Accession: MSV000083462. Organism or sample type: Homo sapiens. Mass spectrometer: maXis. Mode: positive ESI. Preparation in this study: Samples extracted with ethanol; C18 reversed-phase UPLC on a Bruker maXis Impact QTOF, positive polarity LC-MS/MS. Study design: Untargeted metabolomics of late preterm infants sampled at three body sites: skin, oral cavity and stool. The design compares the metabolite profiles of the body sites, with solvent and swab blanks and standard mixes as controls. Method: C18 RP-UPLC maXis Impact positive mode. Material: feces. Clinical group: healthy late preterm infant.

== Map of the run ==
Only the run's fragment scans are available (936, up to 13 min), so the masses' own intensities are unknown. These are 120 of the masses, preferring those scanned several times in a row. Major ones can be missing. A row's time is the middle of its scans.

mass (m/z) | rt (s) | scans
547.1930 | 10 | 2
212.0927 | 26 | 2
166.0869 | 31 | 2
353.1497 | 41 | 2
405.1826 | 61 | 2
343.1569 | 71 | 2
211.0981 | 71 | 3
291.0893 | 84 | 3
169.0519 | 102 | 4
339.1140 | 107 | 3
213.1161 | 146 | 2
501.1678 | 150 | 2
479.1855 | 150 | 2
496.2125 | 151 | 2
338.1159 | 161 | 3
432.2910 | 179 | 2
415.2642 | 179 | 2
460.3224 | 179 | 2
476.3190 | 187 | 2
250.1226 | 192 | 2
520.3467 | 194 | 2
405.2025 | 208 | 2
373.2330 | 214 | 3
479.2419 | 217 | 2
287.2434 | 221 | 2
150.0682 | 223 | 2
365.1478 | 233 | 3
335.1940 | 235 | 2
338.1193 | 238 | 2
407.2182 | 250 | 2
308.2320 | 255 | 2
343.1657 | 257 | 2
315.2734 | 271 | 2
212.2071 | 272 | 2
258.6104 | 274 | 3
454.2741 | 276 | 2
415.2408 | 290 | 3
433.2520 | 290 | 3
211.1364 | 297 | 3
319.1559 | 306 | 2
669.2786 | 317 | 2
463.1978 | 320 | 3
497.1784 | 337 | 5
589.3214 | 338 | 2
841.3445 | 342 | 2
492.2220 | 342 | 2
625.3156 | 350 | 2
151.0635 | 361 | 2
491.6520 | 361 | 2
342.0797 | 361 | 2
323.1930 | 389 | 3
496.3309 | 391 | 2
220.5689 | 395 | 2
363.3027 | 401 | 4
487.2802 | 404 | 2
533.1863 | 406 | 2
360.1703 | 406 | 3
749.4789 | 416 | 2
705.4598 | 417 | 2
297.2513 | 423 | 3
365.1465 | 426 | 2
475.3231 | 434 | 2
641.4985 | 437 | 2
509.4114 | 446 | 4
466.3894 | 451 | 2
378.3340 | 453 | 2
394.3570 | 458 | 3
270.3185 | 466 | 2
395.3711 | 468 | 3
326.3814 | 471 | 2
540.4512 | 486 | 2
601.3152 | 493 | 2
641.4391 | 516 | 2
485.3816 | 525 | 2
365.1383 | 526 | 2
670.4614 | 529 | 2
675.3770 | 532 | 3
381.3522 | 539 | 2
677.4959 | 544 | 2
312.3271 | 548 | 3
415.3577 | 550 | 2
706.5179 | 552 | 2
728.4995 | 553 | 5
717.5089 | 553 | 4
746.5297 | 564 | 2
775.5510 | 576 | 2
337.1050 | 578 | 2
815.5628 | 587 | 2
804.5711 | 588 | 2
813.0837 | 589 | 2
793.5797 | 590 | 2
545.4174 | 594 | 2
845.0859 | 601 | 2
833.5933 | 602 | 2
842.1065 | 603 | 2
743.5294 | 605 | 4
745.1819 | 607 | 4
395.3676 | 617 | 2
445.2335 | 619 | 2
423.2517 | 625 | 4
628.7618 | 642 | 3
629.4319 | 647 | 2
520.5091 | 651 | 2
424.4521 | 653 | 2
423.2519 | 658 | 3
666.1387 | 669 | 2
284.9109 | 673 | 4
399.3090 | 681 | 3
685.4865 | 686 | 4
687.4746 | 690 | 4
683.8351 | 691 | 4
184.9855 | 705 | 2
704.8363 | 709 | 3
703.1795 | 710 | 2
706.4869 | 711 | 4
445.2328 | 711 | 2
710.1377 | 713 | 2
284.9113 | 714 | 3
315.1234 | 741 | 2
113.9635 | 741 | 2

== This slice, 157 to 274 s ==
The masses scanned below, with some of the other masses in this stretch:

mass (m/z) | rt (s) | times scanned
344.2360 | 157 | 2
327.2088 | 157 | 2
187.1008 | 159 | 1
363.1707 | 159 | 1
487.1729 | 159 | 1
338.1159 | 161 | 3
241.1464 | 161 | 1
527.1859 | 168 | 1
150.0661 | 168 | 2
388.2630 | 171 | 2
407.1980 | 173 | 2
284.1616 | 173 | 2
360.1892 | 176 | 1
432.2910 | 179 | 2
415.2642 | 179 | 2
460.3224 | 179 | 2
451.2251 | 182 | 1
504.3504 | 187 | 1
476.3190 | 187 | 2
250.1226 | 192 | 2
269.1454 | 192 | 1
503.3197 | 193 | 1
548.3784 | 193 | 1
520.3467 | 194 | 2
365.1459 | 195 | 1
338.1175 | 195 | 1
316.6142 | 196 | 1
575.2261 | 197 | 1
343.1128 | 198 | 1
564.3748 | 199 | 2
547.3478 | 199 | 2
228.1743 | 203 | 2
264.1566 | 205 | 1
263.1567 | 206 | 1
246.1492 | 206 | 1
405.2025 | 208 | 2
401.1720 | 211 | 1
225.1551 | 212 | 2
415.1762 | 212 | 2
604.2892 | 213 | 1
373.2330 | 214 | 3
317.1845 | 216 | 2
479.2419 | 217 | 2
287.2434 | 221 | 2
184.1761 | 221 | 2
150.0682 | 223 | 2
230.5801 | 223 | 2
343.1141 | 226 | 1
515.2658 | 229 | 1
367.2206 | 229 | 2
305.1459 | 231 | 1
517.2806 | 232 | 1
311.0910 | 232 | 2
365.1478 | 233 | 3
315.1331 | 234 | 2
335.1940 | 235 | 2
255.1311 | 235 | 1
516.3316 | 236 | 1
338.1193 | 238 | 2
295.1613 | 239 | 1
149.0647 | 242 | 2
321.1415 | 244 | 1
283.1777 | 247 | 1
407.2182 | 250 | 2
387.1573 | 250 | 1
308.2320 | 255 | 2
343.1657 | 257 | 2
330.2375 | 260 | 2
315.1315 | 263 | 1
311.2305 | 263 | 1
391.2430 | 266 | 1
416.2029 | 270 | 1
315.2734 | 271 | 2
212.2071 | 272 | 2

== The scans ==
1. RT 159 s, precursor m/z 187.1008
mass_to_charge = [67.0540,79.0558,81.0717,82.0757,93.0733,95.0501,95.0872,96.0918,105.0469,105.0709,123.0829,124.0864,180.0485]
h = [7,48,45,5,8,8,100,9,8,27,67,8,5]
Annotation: Fragments with one fitting formula: 95.0872 C7H11+, 81.0717 C6H9+, 79.0558 C6H7+. Formula: undetermined. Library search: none.

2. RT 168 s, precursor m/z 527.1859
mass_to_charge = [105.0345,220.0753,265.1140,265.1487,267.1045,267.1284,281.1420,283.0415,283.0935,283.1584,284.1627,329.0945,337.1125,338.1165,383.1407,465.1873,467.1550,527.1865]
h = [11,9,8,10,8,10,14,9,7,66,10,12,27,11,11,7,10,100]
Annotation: Formula candidates: C23H31N2O12+ 0.08. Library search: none.

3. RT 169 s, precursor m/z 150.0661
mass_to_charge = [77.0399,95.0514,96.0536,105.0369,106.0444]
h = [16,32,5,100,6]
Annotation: C7H8N3O+; most likely C7H7N3O as [M+H]+. No structure assigned. Some main peaks are unassigned, so the spectrum may be mixed.

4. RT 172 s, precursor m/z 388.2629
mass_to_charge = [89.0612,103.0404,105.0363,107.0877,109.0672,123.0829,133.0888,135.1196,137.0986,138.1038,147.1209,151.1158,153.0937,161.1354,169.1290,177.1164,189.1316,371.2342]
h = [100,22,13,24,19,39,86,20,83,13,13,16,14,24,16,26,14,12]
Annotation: Mass differences fit NH3 to 371.2342. Fragments with one fitting formula: 89.0612 C4H9O2+. Often a marker: 89.0612 (polyethylene glycol unit); isomers are possible. Formula: undetermined. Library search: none.

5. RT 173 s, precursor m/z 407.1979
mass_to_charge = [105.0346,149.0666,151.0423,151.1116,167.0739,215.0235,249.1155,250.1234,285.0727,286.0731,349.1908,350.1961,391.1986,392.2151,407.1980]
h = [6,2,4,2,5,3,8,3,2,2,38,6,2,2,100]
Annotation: Formula candidates: C24H27N2O4+ 0.42. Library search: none.

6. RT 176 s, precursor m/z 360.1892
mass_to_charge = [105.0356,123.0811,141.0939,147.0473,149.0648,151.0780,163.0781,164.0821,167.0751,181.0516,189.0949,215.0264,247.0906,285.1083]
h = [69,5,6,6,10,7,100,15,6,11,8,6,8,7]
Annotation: Tentative composition C19H26N3O4+. This ion alone may not settle the call. Some main peaks are unassigned, so the spectrum may be mixed.

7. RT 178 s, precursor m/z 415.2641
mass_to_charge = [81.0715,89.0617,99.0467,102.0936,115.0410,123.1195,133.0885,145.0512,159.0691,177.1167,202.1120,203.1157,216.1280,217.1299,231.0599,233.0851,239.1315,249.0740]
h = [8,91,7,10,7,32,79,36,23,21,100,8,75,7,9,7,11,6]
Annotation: Fragments with one fitting formula: 89.0617 C4H9O2+, 81.0715 C6H9+. Often a marker: 89.0617 (polyethylene glycol unit); isomers are possible. Formula: undetermined. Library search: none.

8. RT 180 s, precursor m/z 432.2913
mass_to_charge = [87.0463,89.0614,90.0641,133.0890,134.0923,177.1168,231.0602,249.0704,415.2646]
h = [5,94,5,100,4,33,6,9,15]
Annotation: Tentative composition C24H38N3O4+. A better scan would help confirm this. Estimated probability 0.66.
Peak formulas, by exact mass: 415.2646 C24H35N2O4+ (NH3 lost)

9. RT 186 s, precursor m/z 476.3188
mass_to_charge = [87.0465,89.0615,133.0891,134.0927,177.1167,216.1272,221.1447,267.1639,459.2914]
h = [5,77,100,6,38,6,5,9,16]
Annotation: Mass differences fit NH3 to 459.2914. Fragments with one fitting formula: 89.0615 C4H9O2+. Often a marker: 89.0615 (polyethylene glycol unit); isomers are possible. Formula: undetermined. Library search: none.

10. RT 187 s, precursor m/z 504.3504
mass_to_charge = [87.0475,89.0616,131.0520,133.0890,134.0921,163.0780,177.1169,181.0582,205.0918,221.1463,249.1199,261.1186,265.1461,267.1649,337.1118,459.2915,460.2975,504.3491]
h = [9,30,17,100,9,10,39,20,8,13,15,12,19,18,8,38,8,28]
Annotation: Mass differences fit C2H7N to 459.2915. Fragments with one fitting formula: 89.0616 C4H9O2+. Often a marker: 89.0616 (polyethylene glycol unit); isomers are possible. Formula: undetermined. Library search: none.

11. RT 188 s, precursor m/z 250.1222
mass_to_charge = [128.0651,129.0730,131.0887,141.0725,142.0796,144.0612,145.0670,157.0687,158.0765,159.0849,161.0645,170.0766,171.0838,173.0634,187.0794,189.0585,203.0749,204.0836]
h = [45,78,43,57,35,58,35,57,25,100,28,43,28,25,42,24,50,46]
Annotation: Formula candidates: C9H20N3O3S+ 0.18. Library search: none.

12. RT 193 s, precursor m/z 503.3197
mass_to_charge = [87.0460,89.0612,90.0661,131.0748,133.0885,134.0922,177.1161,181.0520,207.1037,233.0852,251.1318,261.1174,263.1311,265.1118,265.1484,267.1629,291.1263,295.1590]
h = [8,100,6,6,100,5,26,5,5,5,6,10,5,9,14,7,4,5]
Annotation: Fragments with one fitting formula: 89.0612 C4H9O2+, 87.0460 C4H7O2+. Often a marker: 89.0612 (polyethylene glycol unit); isomers are possible. Formula: undetermined. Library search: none.

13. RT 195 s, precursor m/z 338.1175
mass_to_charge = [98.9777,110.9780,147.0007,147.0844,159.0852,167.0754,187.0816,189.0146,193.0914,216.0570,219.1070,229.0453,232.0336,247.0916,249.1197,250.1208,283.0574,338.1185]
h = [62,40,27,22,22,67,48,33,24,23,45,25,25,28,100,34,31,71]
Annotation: Formula candidates: C16H18F2N3OS+ 0.80; C15H20N3O4S+ 0.20. The first would be C16H17F2N3OS as [M+H]+. Assuming C16H18F2N3OS+: assigned ions: 249.1197 C14H15F2N2+, 159.0852 C8H15OS+, 147.0844 C7H15OS+. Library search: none.

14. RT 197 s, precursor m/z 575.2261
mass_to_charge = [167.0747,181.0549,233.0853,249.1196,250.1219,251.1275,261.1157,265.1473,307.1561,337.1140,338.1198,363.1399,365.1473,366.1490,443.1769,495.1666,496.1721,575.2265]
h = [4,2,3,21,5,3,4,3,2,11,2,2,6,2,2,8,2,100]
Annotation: Tentative composition C31H36NaO9+. A better scan would help confirm this.

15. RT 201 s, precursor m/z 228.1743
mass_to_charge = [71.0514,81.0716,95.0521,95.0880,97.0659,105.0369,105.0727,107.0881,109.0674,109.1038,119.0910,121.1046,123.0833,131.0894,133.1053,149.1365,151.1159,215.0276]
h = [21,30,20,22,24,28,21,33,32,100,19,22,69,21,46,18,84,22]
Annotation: Fragments with one fitting formula: 81.0716 C6H9+. Formula: undetermined. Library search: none.

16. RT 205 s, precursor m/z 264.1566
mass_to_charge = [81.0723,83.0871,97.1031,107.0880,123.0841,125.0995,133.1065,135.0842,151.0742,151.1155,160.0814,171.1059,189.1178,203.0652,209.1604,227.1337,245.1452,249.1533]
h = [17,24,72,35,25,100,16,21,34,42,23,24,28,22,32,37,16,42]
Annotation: Fragments with one fitting formula: 97.1031 C7H13+, 83.0871 C6H11+. Formula: undetermined. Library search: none.

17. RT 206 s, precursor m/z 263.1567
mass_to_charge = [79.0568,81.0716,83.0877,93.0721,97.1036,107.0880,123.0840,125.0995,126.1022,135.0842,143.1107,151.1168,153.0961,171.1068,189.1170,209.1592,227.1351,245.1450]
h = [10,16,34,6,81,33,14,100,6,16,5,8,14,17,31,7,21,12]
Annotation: Mass differences fit H2O to 245.1450, 2 H2O to 227.1351. Fragments with one fitting formula: 81.0716 C6H9+. Formula: undetermined. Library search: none.

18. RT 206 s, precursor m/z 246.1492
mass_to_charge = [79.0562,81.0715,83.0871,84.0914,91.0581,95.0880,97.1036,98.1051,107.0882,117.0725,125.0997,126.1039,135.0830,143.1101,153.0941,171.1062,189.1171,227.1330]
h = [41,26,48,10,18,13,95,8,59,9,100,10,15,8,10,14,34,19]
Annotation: Fragments with one fitting formula: 83.0871 C6H11+, 81.0715 C6H9+, 79.0562 C6H7+. Formula: undetermined. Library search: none.

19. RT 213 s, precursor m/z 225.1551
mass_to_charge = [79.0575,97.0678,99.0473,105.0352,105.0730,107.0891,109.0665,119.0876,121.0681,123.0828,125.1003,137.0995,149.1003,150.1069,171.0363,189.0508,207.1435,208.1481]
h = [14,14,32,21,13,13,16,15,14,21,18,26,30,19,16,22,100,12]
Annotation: Mass differences fit H2O to 207.1435. Formula: undetermined. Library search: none.

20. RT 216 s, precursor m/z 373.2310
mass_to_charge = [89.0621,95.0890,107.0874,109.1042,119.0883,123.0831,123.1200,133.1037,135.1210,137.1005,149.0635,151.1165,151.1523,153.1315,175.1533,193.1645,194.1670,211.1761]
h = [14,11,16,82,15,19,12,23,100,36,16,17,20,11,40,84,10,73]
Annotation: Mass differences fit C6H10O5 to 211.1761, C6H12O6 to 193.1645. Fragments with one fitting formula: 107.0874 C8H11+. Formula: undetermined. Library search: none.

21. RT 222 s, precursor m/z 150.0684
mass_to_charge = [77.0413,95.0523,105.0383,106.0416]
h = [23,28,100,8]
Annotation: Formula candidates: C4H12N3OS+ 0.09. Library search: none.

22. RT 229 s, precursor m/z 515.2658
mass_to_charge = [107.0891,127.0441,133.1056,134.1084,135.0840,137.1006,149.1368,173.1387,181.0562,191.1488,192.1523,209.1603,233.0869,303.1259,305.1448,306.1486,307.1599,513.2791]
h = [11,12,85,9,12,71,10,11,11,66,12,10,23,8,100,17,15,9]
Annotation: Tentative composition C26H43O8S+. This ion alone may not settle the call. Estimated probability 0.67.
Peak formulas, by exact mass: 133.1056 C7H17S+; 135.0840 C6H15OS+; 191.1488 C10H23OS+; 233.0869 C10H17O4S+; 303.1259 C14H23O5S+; 305.1448 C14H25O5S+; 307.1599 C14H27O5S+

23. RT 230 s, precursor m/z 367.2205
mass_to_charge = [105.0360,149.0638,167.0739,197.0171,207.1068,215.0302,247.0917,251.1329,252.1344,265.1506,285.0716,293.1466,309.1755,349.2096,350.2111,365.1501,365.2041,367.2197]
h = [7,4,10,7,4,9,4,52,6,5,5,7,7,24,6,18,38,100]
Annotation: Mass differences fit H2O to 349.2096. Formula: undetermined. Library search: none.

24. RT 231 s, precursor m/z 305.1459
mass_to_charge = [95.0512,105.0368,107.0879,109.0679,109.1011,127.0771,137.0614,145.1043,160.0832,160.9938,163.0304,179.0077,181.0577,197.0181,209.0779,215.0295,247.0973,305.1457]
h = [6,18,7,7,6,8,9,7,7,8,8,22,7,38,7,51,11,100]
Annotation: Fragments with one fitting formula: 127.0771 C7H11O2+. Formula: undetermined. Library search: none.

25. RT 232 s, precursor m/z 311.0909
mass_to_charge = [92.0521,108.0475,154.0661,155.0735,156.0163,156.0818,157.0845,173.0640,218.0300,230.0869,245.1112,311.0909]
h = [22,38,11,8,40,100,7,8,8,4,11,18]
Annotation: Formula: undetermined. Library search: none. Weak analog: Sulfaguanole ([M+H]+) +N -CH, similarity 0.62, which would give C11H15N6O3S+.

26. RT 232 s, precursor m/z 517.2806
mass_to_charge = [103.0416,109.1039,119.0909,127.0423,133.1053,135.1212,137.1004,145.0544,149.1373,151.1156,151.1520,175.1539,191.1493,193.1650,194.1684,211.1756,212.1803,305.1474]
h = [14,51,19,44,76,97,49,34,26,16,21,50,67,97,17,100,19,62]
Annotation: Formula: undetermined. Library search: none.

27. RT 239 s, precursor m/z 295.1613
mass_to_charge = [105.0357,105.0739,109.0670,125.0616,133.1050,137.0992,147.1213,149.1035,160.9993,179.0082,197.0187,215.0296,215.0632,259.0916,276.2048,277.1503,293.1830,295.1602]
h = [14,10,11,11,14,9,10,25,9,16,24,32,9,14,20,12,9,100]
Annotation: Mass differences fit H2O to 277.1503, C6H10O4 to 149.1035. Fragments with one fitting formula: 125.0616 C7H9O2+. Formula: undetermined. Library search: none.

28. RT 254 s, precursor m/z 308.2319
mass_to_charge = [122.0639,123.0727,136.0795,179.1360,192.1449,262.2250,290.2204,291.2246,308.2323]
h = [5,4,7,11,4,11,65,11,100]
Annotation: Mass differences fit H2O to 290.2204, CH2O2 to 262.2250. Formula candidates: C17H30N3O2+ 0.54. The first would be C17H29N3O2 as [M+H]+. Assuming C17H30N3O2+: fragment formulas: 290.2204 C17H28N3O+, 262.2250 C16H28N3+. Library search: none.

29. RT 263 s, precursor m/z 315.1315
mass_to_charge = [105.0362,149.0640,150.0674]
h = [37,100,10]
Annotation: Tentative composition C17H19N2O4+. A better scan would help confirm this. Some main peaks are unassigned, so the spectrum may be mixed.

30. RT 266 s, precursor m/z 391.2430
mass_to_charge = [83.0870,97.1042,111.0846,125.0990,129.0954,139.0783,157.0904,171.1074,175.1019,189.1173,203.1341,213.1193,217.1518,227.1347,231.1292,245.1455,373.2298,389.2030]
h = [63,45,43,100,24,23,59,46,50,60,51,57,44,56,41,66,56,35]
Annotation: Mass differences fit H2O to 373.2298. Fragments with one fitting formula: 83.0870 C6H11+. Formula: undetermined. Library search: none.

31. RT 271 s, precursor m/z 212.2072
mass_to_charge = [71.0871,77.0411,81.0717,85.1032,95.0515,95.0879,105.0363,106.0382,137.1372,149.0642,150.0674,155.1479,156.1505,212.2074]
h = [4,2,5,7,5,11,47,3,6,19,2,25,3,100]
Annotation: Formula: undetermined. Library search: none.

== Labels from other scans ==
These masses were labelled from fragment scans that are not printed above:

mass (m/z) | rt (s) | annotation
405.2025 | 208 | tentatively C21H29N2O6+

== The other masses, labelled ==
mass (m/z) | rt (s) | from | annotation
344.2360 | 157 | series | probably a PEG-type polymer or detergent, in a series with steps of C2H4O
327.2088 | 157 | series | probably a PEG-type polymer or detergent, in a series with steps of C2H4O
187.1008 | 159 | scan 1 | unassigned
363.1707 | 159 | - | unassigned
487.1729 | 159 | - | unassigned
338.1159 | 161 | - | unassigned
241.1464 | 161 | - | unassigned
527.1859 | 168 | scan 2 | unassigned
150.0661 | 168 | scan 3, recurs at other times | probably C7H7N3O [M+H]+ (the spectrum may be mixed) (perhaps background, or a peak's tail)
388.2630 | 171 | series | probably a PEG-type polymer or detergent, in a series with steps of C2H4O
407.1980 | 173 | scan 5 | unassigned
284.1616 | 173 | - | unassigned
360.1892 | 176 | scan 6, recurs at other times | tentatively C19H26N3O4+ (the spectrum may be mixed) (perhaps background, or a peak's tail)
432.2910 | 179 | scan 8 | tentatively C24H38N3O4+
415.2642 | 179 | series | probably a PEG-type polymer or detergent, in a series with steps of C2H4O
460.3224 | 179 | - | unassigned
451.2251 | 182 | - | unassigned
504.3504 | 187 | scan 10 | unassigned
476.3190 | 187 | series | probably a PEG-type polymer or detergent, in a series with steps of C2H4O
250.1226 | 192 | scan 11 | unassigned
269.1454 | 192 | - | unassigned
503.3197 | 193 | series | probably a PEG-type polymer or detergent, in a series with steps of C2H4O
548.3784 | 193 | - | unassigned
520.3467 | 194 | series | probably a PEG-type polymer or detergent, in a series with steps of C2H4O
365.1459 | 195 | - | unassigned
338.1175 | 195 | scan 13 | unassigned
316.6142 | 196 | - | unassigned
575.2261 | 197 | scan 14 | tentatively C31H36NaO9+
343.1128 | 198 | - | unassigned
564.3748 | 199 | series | probably a PEG-type polymer or detergent, in a series with steps of C2H4O
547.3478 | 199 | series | probably a PEG-type polymer or detergent, in a series with steps of C2H4O
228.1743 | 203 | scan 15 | unassigned
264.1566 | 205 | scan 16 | unassigned
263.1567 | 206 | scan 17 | unassigned
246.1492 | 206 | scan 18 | unassigned
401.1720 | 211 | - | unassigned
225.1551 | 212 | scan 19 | unassigned
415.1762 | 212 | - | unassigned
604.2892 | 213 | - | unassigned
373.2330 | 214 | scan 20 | unassigned
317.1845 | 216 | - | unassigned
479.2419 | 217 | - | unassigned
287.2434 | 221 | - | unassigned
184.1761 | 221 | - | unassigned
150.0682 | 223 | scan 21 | unassigned
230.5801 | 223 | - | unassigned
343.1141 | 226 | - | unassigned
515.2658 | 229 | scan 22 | tentatively C26H43O8S+
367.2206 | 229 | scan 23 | unassigned
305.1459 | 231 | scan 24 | unassigned
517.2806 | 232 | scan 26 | unassigned
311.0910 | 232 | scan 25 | unassigned
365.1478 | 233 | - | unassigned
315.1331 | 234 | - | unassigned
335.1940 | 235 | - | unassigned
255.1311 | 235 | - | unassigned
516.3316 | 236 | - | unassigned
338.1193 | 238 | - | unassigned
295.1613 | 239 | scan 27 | unassigned
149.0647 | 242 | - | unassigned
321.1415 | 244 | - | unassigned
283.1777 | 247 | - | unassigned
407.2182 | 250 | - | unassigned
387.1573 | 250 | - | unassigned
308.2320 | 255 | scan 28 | unassigned
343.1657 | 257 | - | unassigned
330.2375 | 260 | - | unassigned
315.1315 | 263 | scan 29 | tentatively C17H19N2O4+ (the spectrum may be mixed)
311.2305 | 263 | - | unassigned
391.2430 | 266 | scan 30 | unassigned
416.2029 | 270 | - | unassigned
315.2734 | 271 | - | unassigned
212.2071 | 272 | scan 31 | unassigned